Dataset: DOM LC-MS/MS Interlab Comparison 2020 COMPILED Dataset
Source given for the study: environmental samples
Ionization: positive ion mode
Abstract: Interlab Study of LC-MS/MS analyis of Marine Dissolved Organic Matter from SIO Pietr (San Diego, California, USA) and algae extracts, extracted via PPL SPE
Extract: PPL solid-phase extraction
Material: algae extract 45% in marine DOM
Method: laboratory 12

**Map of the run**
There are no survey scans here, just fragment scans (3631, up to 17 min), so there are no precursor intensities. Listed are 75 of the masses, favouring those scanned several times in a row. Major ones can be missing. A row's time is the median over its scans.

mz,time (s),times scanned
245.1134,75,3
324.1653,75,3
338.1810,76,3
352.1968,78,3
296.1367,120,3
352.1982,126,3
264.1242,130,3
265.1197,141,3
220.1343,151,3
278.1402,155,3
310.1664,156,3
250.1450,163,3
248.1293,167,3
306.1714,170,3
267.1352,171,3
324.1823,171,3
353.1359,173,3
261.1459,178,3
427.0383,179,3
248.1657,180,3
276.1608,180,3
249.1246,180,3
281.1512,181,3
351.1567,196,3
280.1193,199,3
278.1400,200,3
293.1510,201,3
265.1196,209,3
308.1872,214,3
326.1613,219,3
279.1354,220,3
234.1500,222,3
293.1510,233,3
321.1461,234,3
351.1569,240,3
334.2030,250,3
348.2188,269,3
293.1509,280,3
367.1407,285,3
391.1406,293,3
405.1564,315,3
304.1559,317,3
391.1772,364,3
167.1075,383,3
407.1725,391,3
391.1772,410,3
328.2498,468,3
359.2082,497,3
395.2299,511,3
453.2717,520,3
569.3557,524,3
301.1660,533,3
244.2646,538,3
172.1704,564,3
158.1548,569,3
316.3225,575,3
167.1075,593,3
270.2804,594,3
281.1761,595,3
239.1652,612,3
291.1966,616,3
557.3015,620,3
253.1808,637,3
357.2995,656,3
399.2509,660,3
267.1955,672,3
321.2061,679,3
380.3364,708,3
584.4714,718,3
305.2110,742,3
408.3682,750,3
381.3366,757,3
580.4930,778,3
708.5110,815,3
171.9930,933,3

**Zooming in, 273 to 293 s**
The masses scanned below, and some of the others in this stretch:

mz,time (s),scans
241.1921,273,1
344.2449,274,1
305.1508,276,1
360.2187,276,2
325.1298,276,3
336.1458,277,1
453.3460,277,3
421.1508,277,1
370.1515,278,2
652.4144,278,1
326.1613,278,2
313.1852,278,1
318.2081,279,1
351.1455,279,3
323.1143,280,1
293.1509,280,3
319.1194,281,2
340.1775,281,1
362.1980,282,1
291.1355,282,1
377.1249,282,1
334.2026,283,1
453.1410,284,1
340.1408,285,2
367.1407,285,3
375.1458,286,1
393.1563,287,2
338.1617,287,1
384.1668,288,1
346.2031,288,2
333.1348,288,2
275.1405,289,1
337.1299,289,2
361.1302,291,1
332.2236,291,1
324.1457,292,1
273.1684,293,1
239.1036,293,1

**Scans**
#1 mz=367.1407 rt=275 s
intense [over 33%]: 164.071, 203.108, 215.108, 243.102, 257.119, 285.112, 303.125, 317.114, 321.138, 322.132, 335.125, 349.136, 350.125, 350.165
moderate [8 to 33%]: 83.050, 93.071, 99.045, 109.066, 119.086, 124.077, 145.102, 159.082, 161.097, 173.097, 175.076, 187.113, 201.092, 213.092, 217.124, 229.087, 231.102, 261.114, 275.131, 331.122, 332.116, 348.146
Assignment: Neutral losses: CH2O2 + H2O to 303.125. By mass alone: 145.102 C11H13+, 124.077 C7H10NO+, 119.086 C9H11+, 109.066 C7H9O+, 99.045 C5H7O2+, 93.071 C7H9+, 83.050 C5H7O+. No confident formula. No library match.

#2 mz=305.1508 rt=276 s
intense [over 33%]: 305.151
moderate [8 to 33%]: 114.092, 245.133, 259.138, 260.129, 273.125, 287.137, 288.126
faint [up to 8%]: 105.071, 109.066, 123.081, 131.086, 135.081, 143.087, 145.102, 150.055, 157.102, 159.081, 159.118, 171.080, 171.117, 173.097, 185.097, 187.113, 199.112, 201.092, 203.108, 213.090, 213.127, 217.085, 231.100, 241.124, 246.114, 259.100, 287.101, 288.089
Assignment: Best ion formula, uncertain: C16H21N2O4+. (p = 0.72).
Fragment ions:
  305.151: C16H21N2O4+ (precursor)
  288.126: C16H18NO4+ loss of NH3
  273.125: C15H17N2O3+ loss of CH4O
  260.129: C15H18NO3+ loss of CH3NO
  246.114: C14H16NO3+ loss of C2H5NO
  203.108: C13H15O2+
  201.092: C13H13O2+
  199.112: C14H15O+
  187.113: C13H15O+
  185.097: C13H13O+
  173.097: C12H13O+
  171.117: C13H15+
  159.118: C12H15+
  159.081: C11H11O+
  157.102: C12H13+
  150.055: C8H8NO2+
  145.102: C11H13+
  143.087: C11H11+
  131.086: C10H11+
  114.092: C6H12NO+
  109.066: C7H9O+
  105.071: C8H9+

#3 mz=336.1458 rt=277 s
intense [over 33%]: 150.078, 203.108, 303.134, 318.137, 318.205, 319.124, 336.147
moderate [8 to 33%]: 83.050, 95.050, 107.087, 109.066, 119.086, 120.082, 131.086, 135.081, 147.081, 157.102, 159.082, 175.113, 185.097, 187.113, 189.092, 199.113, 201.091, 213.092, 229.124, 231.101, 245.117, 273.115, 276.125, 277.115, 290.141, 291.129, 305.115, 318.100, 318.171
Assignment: Best ion formula, uncertain: C17H22NO6+. Another ion of the same compound would help confirm this. (p = 0.87).
Fragment ions:
  336.147: C17H22NO6+ (precursor)
  318.137: C17H20NO5+ loss of H2O
  290.141: C16H20NO4+ loss of CH2O2
  276.125: C15H18NO4+ loss of C2H4O2
  273.115: C16H17O4+ loss of CH5NO2
  229.124: C15H17O2+
  213.092: C14H13O2+
  203.108: C13H15O2+
  199.113: C14H15O+
  189.092: C12H13O2+
  187.113: C13H15O+
  185.097: C13H13O+
  175.113: C12H15O+
  159.082: C11H11O+
  157.102: C12H13+
  147.081: C10H11O+
  131.086: C10H11+
  120.082: C8H10N+
  119.086: C9H11+
  109.066: C7H9O+
  107.087: C8H11+
  95.050: C6H7O+
  83.050: C5H7O+

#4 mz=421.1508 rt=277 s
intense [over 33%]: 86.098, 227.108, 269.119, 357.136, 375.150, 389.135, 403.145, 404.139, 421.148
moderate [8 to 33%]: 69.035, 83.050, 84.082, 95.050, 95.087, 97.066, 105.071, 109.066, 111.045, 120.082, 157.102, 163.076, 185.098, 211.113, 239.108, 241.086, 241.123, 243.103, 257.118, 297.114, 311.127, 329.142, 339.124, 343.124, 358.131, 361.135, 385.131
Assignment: Neutral losses: 2 H2O to 385.131, CH2O2 + H2O to 357.136, C6H12O6 to 241.086. By mass alone: 157.102 C12H13+, 120.082 C8H10N+, 111.045 C6H7O2+, 109.066 C7H9O+, 105.071 C8H9+, 97.066 C6H9O+, 95.087 C7H11+, 95.050 C6H7O+, 86.098 C5H12N+, 84.082 C5H10N+, 83.050 C5H7O+, 69.035 C4H5O+. Commonly read as 120.082 (phenylalanine immonium), 86.098 (leucine or isoleucine immonium), 84.082 (lysine or pipecolate immonium), though other structures fit. No confident formula. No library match.

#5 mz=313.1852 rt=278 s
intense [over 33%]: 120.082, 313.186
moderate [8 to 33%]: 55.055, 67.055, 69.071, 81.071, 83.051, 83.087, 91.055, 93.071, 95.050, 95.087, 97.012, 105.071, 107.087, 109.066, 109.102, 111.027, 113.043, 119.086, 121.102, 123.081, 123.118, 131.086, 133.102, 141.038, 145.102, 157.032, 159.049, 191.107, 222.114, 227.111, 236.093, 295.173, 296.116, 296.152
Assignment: By mass alone: 123.118 C9H15+, 119.086 C9H11+, 109.102 C8H13+, 109.066 C7H9O+, 107.087 C8H11+, 105.071 C8H9+, 95.087 C7H11+, 95.050 C6H7O+, 93.071 C7H9+, 91.055 C7H7+, 83.087 C6H11+, 81.071 C6H9+, 69.071 C5H9+, 67.055 C5H7+. No confident formula. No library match.

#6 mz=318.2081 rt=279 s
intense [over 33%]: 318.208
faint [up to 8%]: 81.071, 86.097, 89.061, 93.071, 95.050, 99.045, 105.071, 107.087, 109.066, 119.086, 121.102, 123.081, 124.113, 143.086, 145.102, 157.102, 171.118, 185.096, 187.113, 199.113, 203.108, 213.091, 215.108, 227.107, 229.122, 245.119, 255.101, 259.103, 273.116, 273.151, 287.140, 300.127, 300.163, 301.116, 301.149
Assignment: Best ion formula, uncertain: C19H28NO3+. (p = 0.76).
Fragment ions:
  318.208: C19H28NO3+ (precursor)
  273.151: C17H21O3+ loss of C2H7N
  245.119: C15H17O3+ loss of C4H11N
  215.108: C14H15O2+
  203.108: C13H15O2+
  199.113: C14H15O+
  187.113: C13H15O+
  171.118: C13H15+
  157.102: C12H13+
  145.102: C11H13+
  143.086: C11H11+
  119.086: C9H11+
  109.066: C7H9O+
  107.087: C8H11+
  105.071: C8H9+
  99.045: C5H7O2+
  95.050: C6H7O+
  93.071: C7H9+
  81.071: C6H9+

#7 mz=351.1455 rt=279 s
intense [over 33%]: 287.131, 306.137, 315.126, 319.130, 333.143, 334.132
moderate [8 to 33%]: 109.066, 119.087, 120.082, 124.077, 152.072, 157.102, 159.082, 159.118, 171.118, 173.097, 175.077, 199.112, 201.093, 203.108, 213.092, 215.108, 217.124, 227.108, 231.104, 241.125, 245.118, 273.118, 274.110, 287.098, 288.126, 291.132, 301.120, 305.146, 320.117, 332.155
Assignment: Neutral losses: 2 H2O to 315.126. By mass alone: 171.118 C13H15+, 159.118 C12H15+, 157.102 C12H13+, 152.072 C8H10NO2+, 124.077 C7H10NO+, 120.082 C8H10N+, 119.087 C9H11+, 109.066 C7H9O+. Commonly read as 120.082 (phenylalanine immonium), though other structures fit. No confident formula. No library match.

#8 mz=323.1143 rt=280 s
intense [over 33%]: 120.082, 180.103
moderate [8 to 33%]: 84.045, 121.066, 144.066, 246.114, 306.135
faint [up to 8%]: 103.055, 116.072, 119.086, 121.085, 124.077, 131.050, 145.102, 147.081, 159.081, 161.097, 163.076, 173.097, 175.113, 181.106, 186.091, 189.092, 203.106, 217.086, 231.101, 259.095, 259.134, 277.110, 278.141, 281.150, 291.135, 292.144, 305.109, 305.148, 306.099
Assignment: By mass alone: 121.066 C8H9O+, 120.082 C8H10N+, 84.045 C4H6NO+. Commonly read as 120.082 (phenylalanine immonium), 84.045 (glutamate or glutamine fragment), though other structures fit. No confident formula. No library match.

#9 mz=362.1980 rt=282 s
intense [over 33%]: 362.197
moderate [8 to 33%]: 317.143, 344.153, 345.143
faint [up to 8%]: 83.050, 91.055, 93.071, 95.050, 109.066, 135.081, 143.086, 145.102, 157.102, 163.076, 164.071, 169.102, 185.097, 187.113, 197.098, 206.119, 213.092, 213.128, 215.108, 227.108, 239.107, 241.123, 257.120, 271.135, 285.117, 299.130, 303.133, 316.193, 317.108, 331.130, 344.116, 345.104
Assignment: Best ion formula, uncertain: C20H28NO5+. (p = 0.87).
Fragment ions:
  362.197: C20H28NO5+ (precursor)
  316.193: C19H26NO3+ loss of CH2O2
  299.130: C18H19O4+
  271.135: C17H19O3+ loss of C3H9NO2
  257.120: C19H15N+•
  241.123: C16H17O2+
  227.108: C15H15O2+
  215.108: C14H15O2+
  213.128: C15H17O+
  213.092: C14H13O2+
  206.119: C12H16NO2+
  197.098: C14H13O+
  187.113: C13H15O+
  185.097: C13H13O+
  169.102: C13H13+
  164.071: C9H10NO2+
  163.076: C10H11O2+
  157.102: C12H13+
  145.102: C11H13+
  143.086: C11H11+
  109.066: C7H9O+
  95.050: C6H7O+
  93.071: C7H9+
  91.055: C7H7+
  83.050: C5H7O+

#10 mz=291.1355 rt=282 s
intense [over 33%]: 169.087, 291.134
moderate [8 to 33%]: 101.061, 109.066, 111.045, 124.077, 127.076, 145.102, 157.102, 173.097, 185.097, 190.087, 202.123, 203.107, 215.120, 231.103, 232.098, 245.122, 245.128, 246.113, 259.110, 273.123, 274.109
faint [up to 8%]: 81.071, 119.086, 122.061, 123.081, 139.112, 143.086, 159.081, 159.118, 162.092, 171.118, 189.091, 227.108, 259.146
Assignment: Neutral losses: NH3 to 274.109, CH4O to 259.110, C5H7NO3 to 162.092. By mass alone: 171.118 C13H15+, 159.118 C12H15+, 157.102 C12H13+, 145.102 C11H13+, 143.086 C11H11+, 127.076 C7H11O2+, 124.077 C7H10NO+, 122.061 C7H8NO+, 119.086 C9H11+, 111.045 C6H7O2+, 109.066 C7H9O+, 101.061 C5H9O2+, 81.071 C6H9+. No confident formula. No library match.

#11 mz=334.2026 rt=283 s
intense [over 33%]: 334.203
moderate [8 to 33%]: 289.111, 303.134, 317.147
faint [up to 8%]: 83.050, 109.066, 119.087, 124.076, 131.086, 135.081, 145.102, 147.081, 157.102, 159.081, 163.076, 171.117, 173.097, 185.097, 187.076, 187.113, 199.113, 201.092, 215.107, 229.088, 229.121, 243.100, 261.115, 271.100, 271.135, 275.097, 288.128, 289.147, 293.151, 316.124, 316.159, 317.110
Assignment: Best ion formula, uncertain: C19H28NO4+. (p = 0.81).
Fragment ions:
  334.203: C19H28NO4+ (precursor)
  271.135: C17H19O3+
  261.115: C15H17O4+ loss of C4H11N
  201.092: C13H13O2+
  199.113: C14H15O+
  187.113: C13H15O+
  187.076: C12H11O2+
  185.097: C13H13O+
  173.097: C12H13O+
  171.117: C13H15+
  163.076: C10H11O2+
  159.081: C11H11O+
  157.102: C12H13+
  147.081: C10H11O+
  145.102: C11H13+
  131.086: C10H11+
  119.087: C9H11+
  109.066: C7H9O+
  83.050: C5H7O+

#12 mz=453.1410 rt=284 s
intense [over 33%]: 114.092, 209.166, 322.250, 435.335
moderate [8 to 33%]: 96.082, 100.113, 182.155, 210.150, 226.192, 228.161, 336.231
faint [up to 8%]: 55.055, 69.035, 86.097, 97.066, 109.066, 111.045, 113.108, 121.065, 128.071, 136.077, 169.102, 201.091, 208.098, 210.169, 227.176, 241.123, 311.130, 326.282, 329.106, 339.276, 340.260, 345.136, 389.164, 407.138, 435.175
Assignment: By mass alone: 128.071 C6H10NO2+, 121.065 C8H9O+, 114.092 C6H12NO+, 113.108 C6H13N2+, 111.045 C6H7O2+, 109.066 C7H9O+, 100.113 C6H14N+, 97.066 C6H9O+, 96.082 C6H10N+, 69.035 C4H5O+. No confident formula. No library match.

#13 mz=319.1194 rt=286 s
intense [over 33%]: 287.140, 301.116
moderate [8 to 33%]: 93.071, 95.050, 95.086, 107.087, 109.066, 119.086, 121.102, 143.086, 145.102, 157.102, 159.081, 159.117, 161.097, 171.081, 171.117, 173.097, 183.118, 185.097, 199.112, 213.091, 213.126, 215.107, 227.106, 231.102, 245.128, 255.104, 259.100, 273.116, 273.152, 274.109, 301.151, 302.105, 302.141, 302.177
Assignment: Best ion formula, uncertain: C17H19O6+.

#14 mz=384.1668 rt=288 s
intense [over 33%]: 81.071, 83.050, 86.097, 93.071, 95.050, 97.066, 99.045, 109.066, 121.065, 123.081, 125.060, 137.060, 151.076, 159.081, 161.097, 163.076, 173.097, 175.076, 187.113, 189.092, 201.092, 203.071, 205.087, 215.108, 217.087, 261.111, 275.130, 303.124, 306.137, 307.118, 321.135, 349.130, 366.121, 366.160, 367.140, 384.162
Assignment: Best ion formula, uncertain: C18H26NO8+. (p = 0.59).
Fragment ions:
  367.140: C18H23O8+ loss of NH3
  349.130: C18H21O7+ loss of H2O + NH3
  321.135: C17H21O6+ loss of CH5NO2
  306.137: C16H20NO5+ loss of C2H6O3
  303.124: C17H19O5+
  275.130: C16H19O4+
  217.087: C13H13O3+
  215.108: C14H15O2+
  205.087: C12H13O3+
  203.071: C12H11O3+
  201.092: C13H13O2+
  189.092: C12H13O2+
  187.113: C13H15O+
  175.076: C11H11O2+
  173.097: C12H13O+
  163.076: C10H11O2+
  161.097: C11H13O+
  159.081: C11H11O+
  151.076: C9H11O2+
  137.060: C8H9O2+
  125.060: C7H9O2+
  121.065: C8H9O+
  109.066: C7H9O+
  99.045: C5H7O2+
  97.066: C6H9O+
  95.050: C6H7O+
  93.071: C7H9+
  83.050: C5H7O+
  81.071: C6H9+

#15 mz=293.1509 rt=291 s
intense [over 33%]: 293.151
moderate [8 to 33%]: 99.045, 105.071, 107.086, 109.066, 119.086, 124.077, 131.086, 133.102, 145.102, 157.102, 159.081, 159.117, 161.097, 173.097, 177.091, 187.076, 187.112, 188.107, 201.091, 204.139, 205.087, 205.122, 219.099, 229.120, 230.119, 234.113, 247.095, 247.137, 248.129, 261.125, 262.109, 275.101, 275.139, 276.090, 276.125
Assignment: Best ion formula, uncertain: C15H21N2O4+. (p = 0.81).
Fragment ions:
  293.151: C15H21N2O4+ (precursor)
  276.125: C15H18NO4+ loss of NH3
  262.109: C14H16NO4+ loss of CH5N
  261.125: C14H17N2O3+ loss of CH4O
  248.129: C14H18NO3+ loss of CH3NO
  234.113: C13H16NO3+ loss of C2H5NO
  230.119: C14H16NO2+ loss of CH5NO2
  229.120: C10H17N2O4+ loss of C5H4
  205.087: C12H13O3+ loss of C3H8N2O
  204.139: C13H18NO+ loss of C2H3NO3
  187.112: C13H15O+
  187.076: C12H11O2+
  177.091: C11H13O2+
  173.097: C12H13O+
  161.097: C11H13O+
  159.117: C12H15+
  159.081: C11H11O+
  157.102: C12H13+
  145.102: C11H13+
  131.086: C10H11+
  124.077: C7H10NO+
  119.086: C9H11+
  109.066: C7H9O+
  107.086: C8H11+
  105.071: C8H9+
  99.045: C5H7O2+

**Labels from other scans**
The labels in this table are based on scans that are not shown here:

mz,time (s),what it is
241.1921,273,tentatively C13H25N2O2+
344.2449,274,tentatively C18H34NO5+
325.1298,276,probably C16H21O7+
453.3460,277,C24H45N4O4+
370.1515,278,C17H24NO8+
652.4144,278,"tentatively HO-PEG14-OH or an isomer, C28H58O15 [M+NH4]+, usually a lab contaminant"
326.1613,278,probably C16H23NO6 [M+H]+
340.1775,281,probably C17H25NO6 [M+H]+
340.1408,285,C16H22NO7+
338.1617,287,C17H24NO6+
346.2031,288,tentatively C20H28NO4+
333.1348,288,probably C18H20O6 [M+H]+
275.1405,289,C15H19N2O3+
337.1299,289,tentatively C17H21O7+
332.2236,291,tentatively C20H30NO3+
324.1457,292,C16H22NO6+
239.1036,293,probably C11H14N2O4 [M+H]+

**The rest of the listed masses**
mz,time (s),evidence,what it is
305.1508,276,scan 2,tentatively C16H21N2O4+
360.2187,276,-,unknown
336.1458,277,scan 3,tentatively C17H22NO6+
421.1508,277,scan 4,unknown
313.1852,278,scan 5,unknown
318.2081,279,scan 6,tentatively C19H28NO3+
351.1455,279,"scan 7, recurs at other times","unknown (perhaps background, or a peak's tail)"
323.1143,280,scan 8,unknown
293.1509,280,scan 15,tentatively C15H21N2O4+
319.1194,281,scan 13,tentatively C17H19O6+
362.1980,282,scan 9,tentatively C20H28NO5+
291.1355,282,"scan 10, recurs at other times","unknown (perhaps background, or a peak's tail)"
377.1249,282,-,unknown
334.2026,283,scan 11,tentatively C19H28NO4+
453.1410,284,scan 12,unknown
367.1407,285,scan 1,unknown
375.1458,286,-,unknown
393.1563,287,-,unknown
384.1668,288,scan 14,tentatively C18H26NO8+
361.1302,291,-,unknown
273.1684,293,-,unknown